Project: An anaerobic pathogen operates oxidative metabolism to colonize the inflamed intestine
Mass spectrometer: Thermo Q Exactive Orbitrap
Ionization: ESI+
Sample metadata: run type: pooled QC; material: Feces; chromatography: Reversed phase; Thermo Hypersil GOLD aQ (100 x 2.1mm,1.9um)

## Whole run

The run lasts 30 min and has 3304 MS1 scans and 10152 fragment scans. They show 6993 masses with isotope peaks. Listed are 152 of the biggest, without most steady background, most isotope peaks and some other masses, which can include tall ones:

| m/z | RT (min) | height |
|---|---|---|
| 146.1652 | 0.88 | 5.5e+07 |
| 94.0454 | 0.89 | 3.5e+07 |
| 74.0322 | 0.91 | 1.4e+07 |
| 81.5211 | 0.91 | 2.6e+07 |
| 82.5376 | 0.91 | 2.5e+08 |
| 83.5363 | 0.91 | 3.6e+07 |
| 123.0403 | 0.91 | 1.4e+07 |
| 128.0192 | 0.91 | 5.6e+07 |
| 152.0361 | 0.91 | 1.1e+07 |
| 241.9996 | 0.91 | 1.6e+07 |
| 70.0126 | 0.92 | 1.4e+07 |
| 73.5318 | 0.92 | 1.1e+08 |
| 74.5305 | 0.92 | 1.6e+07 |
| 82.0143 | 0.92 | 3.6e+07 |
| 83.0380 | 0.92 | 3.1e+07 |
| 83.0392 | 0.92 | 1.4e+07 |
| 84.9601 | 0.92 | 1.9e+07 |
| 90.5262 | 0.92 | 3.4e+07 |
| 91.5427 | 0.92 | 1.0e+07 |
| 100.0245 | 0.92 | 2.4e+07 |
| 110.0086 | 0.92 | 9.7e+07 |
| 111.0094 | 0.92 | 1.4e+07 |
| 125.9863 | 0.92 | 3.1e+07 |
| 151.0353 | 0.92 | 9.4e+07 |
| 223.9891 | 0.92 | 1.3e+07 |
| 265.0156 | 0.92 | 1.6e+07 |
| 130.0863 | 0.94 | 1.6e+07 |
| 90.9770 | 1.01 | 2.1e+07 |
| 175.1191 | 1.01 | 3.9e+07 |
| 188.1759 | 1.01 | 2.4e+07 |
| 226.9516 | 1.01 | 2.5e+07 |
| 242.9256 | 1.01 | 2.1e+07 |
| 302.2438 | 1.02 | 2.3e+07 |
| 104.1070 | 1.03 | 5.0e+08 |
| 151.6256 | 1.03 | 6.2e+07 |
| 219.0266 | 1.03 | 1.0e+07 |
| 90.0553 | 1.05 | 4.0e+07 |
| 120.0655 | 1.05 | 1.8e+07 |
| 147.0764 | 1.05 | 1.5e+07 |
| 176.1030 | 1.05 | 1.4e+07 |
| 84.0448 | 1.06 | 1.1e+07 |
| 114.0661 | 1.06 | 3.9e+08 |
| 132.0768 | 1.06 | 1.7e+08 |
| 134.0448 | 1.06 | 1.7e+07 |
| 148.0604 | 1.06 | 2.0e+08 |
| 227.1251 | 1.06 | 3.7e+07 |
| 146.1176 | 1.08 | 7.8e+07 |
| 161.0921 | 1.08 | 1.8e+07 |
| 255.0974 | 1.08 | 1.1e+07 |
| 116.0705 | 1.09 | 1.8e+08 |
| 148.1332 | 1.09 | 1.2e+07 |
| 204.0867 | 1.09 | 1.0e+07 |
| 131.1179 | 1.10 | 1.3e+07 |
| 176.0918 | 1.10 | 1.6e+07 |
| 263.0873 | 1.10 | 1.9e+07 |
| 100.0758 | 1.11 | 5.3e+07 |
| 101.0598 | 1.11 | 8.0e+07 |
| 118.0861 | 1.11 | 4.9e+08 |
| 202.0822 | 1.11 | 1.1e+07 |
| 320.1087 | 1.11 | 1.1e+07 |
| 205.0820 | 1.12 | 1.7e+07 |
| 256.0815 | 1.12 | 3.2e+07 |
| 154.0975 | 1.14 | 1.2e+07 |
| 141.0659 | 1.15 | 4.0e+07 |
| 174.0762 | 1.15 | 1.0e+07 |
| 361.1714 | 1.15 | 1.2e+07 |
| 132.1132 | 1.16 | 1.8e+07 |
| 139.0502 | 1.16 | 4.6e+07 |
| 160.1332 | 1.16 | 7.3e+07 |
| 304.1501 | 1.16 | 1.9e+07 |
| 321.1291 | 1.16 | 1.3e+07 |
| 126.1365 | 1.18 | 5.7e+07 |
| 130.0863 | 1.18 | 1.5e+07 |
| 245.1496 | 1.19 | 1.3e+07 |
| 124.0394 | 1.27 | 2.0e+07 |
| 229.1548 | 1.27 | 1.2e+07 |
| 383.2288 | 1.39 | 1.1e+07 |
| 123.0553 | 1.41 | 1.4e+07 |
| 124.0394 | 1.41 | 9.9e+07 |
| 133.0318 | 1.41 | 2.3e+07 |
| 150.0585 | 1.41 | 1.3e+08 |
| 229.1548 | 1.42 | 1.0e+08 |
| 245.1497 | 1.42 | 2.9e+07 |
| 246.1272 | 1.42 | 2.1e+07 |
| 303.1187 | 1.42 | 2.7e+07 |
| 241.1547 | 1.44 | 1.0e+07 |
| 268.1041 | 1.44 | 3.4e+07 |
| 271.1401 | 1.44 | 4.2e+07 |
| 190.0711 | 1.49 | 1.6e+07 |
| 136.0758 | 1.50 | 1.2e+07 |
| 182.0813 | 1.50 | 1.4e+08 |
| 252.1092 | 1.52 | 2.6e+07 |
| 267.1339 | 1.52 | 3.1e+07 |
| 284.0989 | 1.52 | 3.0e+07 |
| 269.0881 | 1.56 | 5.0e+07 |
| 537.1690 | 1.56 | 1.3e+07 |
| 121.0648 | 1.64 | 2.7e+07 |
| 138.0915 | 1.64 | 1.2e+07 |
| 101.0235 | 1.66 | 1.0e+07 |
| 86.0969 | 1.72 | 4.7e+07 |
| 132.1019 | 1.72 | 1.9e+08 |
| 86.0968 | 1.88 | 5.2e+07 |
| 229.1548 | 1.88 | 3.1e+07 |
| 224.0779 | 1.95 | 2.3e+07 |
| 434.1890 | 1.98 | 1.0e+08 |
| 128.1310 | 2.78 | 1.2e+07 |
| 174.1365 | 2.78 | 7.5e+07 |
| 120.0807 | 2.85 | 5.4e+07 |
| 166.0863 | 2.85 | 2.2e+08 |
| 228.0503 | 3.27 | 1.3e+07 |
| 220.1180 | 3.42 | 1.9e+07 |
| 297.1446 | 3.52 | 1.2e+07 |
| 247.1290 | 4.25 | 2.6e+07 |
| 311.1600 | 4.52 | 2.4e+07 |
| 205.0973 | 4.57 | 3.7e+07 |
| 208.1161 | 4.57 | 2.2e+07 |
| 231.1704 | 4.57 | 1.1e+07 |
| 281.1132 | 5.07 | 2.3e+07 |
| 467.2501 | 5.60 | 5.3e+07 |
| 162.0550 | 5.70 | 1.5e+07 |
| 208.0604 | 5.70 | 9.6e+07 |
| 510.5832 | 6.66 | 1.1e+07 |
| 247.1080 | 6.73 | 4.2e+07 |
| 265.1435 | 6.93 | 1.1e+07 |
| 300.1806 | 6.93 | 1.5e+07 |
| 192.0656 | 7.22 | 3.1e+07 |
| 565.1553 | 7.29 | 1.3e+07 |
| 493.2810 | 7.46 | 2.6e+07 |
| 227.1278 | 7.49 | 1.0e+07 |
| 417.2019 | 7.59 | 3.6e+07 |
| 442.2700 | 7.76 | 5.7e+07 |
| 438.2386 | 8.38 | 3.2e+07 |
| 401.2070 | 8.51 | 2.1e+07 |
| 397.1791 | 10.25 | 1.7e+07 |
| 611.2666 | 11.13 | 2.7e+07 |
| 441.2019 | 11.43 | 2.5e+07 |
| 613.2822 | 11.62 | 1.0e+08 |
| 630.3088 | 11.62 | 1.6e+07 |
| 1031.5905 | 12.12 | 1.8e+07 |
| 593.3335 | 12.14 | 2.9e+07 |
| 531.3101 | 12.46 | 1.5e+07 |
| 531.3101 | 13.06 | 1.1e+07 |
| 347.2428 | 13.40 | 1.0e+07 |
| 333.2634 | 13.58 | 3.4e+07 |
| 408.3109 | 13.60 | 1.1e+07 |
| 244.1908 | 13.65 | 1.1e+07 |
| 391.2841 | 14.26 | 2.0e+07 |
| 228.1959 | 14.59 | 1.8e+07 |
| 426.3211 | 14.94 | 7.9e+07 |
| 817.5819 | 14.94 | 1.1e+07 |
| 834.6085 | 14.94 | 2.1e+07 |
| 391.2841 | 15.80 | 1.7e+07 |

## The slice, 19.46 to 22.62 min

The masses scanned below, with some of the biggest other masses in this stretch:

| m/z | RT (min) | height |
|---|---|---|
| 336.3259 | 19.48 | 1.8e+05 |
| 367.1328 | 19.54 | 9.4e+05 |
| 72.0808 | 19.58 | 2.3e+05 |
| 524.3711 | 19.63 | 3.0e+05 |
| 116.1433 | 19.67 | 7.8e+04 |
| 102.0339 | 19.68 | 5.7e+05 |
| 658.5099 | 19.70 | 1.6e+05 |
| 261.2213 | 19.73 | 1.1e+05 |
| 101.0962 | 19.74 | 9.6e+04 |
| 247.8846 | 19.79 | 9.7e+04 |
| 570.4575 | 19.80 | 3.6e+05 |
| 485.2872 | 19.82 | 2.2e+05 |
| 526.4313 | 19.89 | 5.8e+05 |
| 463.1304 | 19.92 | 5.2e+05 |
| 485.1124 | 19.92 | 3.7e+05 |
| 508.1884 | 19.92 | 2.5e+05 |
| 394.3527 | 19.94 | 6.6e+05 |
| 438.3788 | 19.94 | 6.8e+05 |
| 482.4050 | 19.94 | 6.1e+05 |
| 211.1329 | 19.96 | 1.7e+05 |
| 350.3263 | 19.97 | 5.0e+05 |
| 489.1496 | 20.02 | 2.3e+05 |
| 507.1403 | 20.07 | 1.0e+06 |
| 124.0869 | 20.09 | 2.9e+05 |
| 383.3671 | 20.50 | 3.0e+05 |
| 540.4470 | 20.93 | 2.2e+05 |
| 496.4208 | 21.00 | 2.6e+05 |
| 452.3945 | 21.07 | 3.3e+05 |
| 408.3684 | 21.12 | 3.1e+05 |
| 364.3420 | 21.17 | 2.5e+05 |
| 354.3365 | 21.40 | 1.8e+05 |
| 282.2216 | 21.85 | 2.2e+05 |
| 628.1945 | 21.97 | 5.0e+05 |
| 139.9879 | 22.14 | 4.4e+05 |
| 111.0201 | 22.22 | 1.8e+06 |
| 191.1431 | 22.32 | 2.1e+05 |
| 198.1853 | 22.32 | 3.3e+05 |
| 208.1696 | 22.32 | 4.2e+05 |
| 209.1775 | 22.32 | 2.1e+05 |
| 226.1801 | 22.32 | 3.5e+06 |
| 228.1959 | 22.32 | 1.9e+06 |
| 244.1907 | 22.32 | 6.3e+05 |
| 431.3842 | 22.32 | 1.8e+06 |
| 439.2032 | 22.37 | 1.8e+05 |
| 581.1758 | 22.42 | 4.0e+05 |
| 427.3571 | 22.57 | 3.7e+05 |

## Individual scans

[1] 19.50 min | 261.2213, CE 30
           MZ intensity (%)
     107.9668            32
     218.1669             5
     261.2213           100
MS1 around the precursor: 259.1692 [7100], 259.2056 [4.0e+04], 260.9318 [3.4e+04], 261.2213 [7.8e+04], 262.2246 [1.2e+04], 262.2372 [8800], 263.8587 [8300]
Ion formula C18H29O+; adduct and structure open. Possibly formed in the source.

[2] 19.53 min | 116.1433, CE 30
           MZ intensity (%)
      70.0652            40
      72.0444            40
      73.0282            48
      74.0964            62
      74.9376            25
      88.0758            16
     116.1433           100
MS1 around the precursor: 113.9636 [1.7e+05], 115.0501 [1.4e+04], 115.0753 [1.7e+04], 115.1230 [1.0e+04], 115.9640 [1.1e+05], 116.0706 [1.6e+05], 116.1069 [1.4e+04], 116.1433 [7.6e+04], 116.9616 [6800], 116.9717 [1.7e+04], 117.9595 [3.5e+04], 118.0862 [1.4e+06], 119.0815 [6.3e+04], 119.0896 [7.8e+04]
Tentative composition C7H18N+. The spectrum may be mixed.

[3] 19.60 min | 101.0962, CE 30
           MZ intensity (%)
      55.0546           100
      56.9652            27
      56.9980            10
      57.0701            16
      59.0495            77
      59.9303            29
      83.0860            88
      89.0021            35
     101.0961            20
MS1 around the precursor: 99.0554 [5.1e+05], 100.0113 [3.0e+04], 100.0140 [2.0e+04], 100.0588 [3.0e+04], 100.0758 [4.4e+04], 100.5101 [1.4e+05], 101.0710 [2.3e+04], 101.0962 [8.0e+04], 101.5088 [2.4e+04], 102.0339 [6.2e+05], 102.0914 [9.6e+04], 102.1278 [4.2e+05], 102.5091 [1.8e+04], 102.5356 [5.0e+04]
C6H13O+; most likely C6H12O as [M+H]+. No structure assigned. Confidence 0.90. The spectrum may be mixed.
Annotated peaks: m/z 101.0961 C6H13O+ precursor; m/z 83.0860 C6H11+; m/z 59.0495 C3H7O+; m/z 57.0701 C4H9+; m/z 55.0546 C4H7+
Candidates for C6H12O [M+H]+, with the chance of each: Methyl isobutyl ketone, CC(=O)CC(C)C (34%); 3-Hexen-1-ol, CCC=CCCO (3%); Ethyl isopropyl ketone, CCC(=O)C(C)C (3%); something else (60%)

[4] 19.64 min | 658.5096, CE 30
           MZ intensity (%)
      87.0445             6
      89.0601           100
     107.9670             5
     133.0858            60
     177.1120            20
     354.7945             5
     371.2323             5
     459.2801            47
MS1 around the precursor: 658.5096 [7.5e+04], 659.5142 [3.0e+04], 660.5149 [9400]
C33H72NO11+; most likely C33H68O11 as [M+NH4]+. No structure assigned. Confidence 0.78.
Annotated peaks: m/z 459.2801 C20H43O11+; m/z 177.1120 C8H17O4+; m/z 133.0858 C6H13O3+; m/z 89.0601 C4H9O2+; m/z 87.0445 C4H7O2+
Candidates for C33H68O11 [M+NH4]+, with the chance of each: C13-Alcohol-10-ethoxylate, CCCCCCCCCCCCCOCCOCCOCCOCCOCCOCCOCCOCCOCCOCCO (23%); CCCCCCCCCCCC(C)OCCOCCOCCOCCOCCOCCOCCOCCOCCOCCO (20%); CC(C)CCCCCCCCCCOCCOCCOCCOCCOCCOCCOCCOCCOCCOCCO (5%); something else (52%)

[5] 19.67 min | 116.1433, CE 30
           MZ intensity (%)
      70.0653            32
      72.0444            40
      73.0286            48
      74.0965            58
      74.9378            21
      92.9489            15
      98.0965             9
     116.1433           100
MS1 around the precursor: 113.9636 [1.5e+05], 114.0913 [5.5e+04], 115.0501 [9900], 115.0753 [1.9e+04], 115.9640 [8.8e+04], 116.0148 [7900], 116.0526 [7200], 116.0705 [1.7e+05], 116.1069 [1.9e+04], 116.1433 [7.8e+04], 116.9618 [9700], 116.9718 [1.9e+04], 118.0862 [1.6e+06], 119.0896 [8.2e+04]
Tentative composition C7H18N+. The spectrum may be mixed.

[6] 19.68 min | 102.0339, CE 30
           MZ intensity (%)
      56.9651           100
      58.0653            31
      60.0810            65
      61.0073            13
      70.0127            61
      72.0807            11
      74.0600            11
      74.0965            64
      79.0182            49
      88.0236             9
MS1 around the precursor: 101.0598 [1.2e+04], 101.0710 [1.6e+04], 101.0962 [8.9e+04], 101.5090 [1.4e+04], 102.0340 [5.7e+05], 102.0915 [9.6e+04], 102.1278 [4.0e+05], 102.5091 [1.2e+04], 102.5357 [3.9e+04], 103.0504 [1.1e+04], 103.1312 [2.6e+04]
Unassigned. The spectrum may be mixed.

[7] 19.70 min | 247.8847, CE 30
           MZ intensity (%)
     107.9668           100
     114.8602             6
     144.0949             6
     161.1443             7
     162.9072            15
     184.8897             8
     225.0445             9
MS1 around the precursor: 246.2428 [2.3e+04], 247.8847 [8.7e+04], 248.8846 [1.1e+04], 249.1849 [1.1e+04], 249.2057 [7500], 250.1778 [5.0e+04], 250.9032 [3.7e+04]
Reads as inorganic or metal-containing ion. Confidence 0.80.

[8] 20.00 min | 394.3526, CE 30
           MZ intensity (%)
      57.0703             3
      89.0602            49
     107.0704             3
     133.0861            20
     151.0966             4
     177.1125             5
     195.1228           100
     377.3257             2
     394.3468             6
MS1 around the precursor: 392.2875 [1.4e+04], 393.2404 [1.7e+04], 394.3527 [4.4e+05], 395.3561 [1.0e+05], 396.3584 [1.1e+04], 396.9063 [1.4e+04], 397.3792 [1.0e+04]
C21H48NO5+; most likely C21H44O5 as [M+NH4]+. No structure assigned. Confidence 0.98.
Annotated peaks: m/z 195.1228 C8H19O5+
Candidates for C21H44O5 [M+NH4]+, with the chance of each: 2-[2-[2-(2-tridecoxyethoxy)ethoxy]ethoxy]ethanol, CCCCCCCCCCCCCOCCOCCOCCOCCO (13%); 2-[2-[2-(2-tridecan-7-yloxyethoxy)ethoxy]ethoxy]ethanol, CCCCCCC(CCCCCC)OCCOCCOCCOCCO (6%); CCCCCCCCCCCC(C)OCCOCCOCCOCCO (in silico) (4%); something else (77%)

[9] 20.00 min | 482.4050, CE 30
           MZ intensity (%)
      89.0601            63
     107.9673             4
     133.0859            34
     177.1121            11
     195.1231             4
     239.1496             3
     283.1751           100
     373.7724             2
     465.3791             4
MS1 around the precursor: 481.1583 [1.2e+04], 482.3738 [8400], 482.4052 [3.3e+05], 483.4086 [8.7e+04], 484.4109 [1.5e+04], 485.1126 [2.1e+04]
C25H56NO7+; most likely C25H52O7 as [M+NH4]+. No structure assigned. Confidence 0.92. Class: Organooxygen compounds.
Annotated peaks: m/z 283.1751 C12H27O7+
Candidates for C25H52O7 [M+NH4]+, with the chance of each: CCCCCCCCCCCCCOCCOCCOCCOCCOCCOCCO (28%); CCCCCCCCCCCC(C)OCCOCCOCCOCCOCCOCCO (in silico) (6%); something else (66%)

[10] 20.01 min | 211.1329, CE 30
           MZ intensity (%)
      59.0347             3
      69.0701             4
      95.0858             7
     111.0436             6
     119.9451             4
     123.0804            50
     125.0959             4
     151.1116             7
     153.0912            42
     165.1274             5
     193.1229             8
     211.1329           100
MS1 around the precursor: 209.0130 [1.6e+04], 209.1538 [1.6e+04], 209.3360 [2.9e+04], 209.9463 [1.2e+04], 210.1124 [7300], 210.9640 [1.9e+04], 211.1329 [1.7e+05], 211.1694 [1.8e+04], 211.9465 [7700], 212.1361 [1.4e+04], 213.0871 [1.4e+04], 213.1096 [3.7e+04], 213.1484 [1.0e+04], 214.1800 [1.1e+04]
Ion formula C12H19O3+; adduct and structure open. Confidence 1.00.
Annotated peaks: m/z 211.1329 C12H19O3+ precursor; m/z 193.1229 C12H17O2+; m/z 165.1274 C11H17O+; m/z 153.0912 C9H13O2+; m/z 151.1116 C10H15O+; m/z 125.0959 C8H13O+; m/z 123.0804 C8H11O+; m/z 111.0436 C6H7O2+; m/z 95.0858 C7H11+; m/z 69.0701 C5H9+

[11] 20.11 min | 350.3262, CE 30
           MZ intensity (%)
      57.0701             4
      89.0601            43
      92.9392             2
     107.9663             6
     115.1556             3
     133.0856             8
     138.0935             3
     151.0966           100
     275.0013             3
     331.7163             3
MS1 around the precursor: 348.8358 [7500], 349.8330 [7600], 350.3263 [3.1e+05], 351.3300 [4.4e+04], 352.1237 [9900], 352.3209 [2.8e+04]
C19H44NO4+; most likely C19H40O4 as [M+NH4]+. No structure assigned. Confidence 0.93. Class: Organooxygen compounds.
Annotated peaks: m/z 151.0966 C6H15O4+; m/z 57.0701 C4H9+
Candidates for C19H40O4 [M+NH4]+, with the chance of each: 2-[2-(2-tridecoxyethoxy)ethoxy]ethanol, CCCCCCCCCCCCCOCCOCCOCCO (50%); 2-[2-(2-tridecan-2-yloxyethoxy)ethoxy]ethanol, CCCCCCCCCCCC(C)OCCOCCOCCO (9%); something else (41%)

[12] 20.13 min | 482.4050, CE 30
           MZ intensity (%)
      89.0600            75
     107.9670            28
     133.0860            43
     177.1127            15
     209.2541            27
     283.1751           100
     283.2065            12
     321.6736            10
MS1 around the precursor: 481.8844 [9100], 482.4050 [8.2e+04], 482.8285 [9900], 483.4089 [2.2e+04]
C25H56NO7+; most likely C25H52O7 as [M+NH4]+. No structure assigned. Confidence 0.96.
Annotated peaks: m/z 283.1751 C12H27O7+
Candidates for C25H52O7 [M+NH4]+, with the chance of each: CCCCCCCCCCCCCOCCOCCOCCOCCOCCOCCO (50%); something else (50%)

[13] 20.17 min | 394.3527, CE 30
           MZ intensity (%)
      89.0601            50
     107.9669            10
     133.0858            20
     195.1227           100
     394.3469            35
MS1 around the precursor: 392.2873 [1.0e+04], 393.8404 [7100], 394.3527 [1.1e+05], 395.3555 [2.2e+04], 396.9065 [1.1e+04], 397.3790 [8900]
C21H48NO5+; most likely C21H44O5 as [M+NH4]+. No structure assigned. Confidence 0.97. Class: Organooxygen compounds.
Annotated peaks: m/z 195.1227 C8H19O5+
Candidates for C21H44O5 [M+NH4]+, with the chance of each: 2-[2-[2-(2-tridecoxyethoxy)ethoxy]ethoxy]ethanol, CCCCCCCCCCCCCOCCOCCOCCOCCO (13%); 2-[2-[2-(2-tridecan-7-yloxyethoxy)ethoxy]ethoxy]ethanol, CCCCCCC(CCCCCC)OCCOCCOCCOCCO (6%); CCCCCCCCCCCC(C)OCCOCCOCCOCCO (in silico) (4%); something else (77%)

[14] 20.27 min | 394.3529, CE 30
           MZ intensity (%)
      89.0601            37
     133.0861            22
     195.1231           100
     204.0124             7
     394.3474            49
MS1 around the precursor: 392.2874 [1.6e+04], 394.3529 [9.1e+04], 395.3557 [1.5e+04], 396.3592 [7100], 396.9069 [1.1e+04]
C21H48NO5+; most likely C21H44O5 as [M+NH4]+. No structure assigned. Confidence 0.96. Class: Organooxygen compounds.
Annotated peaks: m/z 195.1231 C8H19O5+
Candidates for C21H44O5 [M+NH4]+, with the chance of each: 2-[2-[2-(2-tridecoxyethoxy)ethoxy]ethoxy]ethanol, CCCCCCCCCCCCCOCCOCCOCCOCCO (13%); 2-[2-[2-(2-tridecan-7-yloxyethoxy)ethoxy]ethoxy]ethanol, CCCCCCC(CCCCCC)OCCOCCOCCOCCO (6%); CCCCCCCCCCCC(C)OCCOCCOCCOCCO (in silico) (4%); something else (77%)

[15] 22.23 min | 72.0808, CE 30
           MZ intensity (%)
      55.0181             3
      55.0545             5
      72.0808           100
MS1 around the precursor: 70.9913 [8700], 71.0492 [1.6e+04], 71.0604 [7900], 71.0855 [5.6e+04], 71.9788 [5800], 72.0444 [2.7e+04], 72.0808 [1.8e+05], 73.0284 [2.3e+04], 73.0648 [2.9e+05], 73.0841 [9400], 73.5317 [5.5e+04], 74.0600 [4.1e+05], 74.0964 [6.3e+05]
Ion formula C4H10N+; adduct and structure open. Confidence 1.00.
Annotated peaks: m/z 72.0808 C4H10N+ precursor; m/z 55.0545 C4H7+

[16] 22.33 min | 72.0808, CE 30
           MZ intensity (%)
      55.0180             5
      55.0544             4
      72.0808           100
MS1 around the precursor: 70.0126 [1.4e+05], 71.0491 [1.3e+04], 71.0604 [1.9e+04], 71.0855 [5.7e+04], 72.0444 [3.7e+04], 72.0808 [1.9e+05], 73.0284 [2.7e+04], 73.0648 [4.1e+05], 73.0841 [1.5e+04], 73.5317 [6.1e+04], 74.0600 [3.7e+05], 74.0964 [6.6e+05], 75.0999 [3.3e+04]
Ion formula C4H10N+; adduct and structure open. This scan alone may not settle the call.

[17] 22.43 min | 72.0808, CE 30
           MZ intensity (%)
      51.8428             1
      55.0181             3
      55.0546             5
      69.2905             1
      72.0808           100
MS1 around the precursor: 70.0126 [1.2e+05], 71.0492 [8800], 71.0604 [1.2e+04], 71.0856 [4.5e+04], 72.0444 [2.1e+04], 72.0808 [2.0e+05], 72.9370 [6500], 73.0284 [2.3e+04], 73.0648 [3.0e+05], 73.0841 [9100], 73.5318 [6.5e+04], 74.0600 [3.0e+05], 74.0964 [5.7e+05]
Ion formula C4H10N+; adduct and structure open.

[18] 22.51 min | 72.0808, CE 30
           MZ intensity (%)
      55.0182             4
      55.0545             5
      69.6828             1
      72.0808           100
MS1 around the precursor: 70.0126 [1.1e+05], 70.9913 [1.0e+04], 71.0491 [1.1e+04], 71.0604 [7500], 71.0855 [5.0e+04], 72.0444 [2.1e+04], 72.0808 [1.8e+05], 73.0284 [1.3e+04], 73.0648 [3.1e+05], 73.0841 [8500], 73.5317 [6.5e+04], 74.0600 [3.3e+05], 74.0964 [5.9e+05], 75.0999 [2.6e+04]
Ion formula C4H10N+; adduct and structure open. This scan alone may not settle the call. Confidence 0.98.
Annotated peaks: m/z 72.0808 C4H10N+ precursor; m/z 55.0545 C4H7+

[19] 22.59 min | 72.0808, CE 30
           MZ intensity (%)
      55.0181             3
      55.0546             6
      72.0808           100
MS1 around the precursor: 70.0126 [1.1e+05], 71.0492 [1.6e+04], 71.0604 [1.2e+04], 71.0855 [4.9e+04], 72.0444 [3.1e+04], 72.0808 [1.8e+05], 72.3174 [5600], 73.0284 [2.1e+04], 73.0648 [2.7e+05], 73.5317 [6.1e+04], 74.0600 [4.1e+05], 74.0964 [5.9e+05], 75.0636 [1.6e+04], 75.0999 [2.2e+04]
Ion formula C4H10N+; adduct and structure open. Confidence 1.00.
Annotated peaks: m/z 72.0808 C4H10N+ precursor; m/z 55.0546 C4H7+

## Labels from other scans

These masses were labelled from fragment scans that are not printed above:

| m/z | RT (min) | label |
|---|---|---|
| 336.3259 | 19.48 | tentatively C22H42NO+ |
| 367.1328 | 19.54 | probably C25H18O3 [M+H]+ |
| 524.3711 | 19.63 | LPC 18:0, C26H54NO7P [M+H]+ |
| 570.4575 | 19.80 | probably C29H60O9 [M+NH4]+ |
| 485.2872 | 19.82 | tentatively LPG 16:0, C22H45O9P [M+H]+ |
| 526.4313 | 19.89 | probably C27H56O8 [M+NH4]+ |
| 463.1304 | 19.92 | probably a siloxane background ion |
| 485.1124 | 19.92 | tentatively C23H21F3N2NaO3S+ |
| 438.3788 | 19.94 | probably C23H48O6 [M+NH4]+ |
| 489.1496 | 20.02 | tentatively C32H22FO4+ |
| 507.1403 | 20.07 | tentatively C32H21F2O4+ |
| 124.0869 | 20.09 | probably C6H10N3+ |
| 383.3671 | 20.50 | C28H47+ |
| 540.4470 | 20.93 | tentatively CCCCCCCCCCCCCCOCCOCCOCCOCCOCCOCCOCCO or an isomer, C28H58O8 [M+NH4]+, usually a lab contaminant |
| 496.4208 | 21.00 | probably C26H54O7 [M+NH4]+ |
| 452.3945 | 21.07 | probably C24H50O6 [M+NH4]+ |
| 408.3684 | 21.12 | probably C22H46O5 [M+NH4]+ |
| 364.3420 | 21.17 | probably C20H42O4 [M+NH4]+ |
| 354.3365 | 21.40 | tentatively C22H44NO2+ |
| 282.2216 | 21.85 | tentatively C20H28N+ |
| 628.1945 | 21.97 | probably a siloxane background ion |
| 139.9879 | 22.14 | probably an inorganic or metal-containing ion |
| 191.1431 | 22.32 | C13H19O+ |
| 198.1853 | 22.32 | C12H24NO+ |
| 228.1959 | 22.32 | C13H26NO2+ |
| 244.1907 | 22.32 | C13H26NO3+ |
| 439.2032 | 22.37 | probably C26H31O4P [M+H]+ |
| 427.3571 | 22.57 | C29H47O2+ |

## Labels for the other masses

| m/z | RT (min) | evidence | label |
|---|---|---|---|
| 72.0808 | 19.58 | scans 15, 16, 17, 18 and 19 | C4H10N+ |
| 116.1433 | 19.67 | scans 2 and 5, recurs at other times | tentatively C7H18N+ (the spectrum may be mixed) (perhaps background, or a peak's tail) |
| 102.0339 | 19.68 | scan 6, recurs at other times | unlabelled (perhaps background, or a peak's tail) |
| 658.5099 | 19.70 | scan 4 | probably C33H68O11 [M+NH4]+ |
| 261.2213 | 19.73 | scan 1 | probably C18H29O+ |
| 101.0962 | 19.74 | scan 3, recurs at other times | probably C6H12O [M+H]+ (the spectrum may be mixed) (perhaps background, or a peak's tail) |
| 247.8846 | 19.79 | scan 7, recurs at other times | probably an inorganic or metal-containing ion (perhaps background, or a peak's tail) |
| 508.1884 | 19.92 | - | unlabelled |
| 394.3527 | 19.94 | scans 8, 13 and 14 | probably C21H44O5 [M+NH4]+ |
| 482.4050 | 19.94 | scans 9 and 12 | probably C25H52O7 [M+NH4]+ |
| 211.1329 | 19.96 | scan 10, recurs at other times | C12H19O3+ (perhaps background, or a peak's tail) |
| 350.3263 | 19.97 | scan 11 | probably C19H40O4 [M+NH4]+ |
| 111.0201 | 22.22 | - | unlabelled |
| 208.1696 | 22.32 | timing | probably [M+H-2H2O]+ of the molecule that gives 244.1907 (C13H25NO3) |
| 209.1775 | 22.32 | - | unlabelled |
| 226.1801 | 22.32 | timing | probably [M+H-H2O]+ of the molecule that gives 244.1907 (C13H25NO3) |
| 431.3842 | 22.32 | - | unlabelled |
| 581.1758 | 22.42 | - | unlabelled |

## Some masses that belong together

- At 22.32 min, 3 masses probably come from one molecule, C13H25NO3: 244.1907 [M+H]+, 226.1801 [M+H-H2O]+ and 208.1696 [M+H-2H2O]+.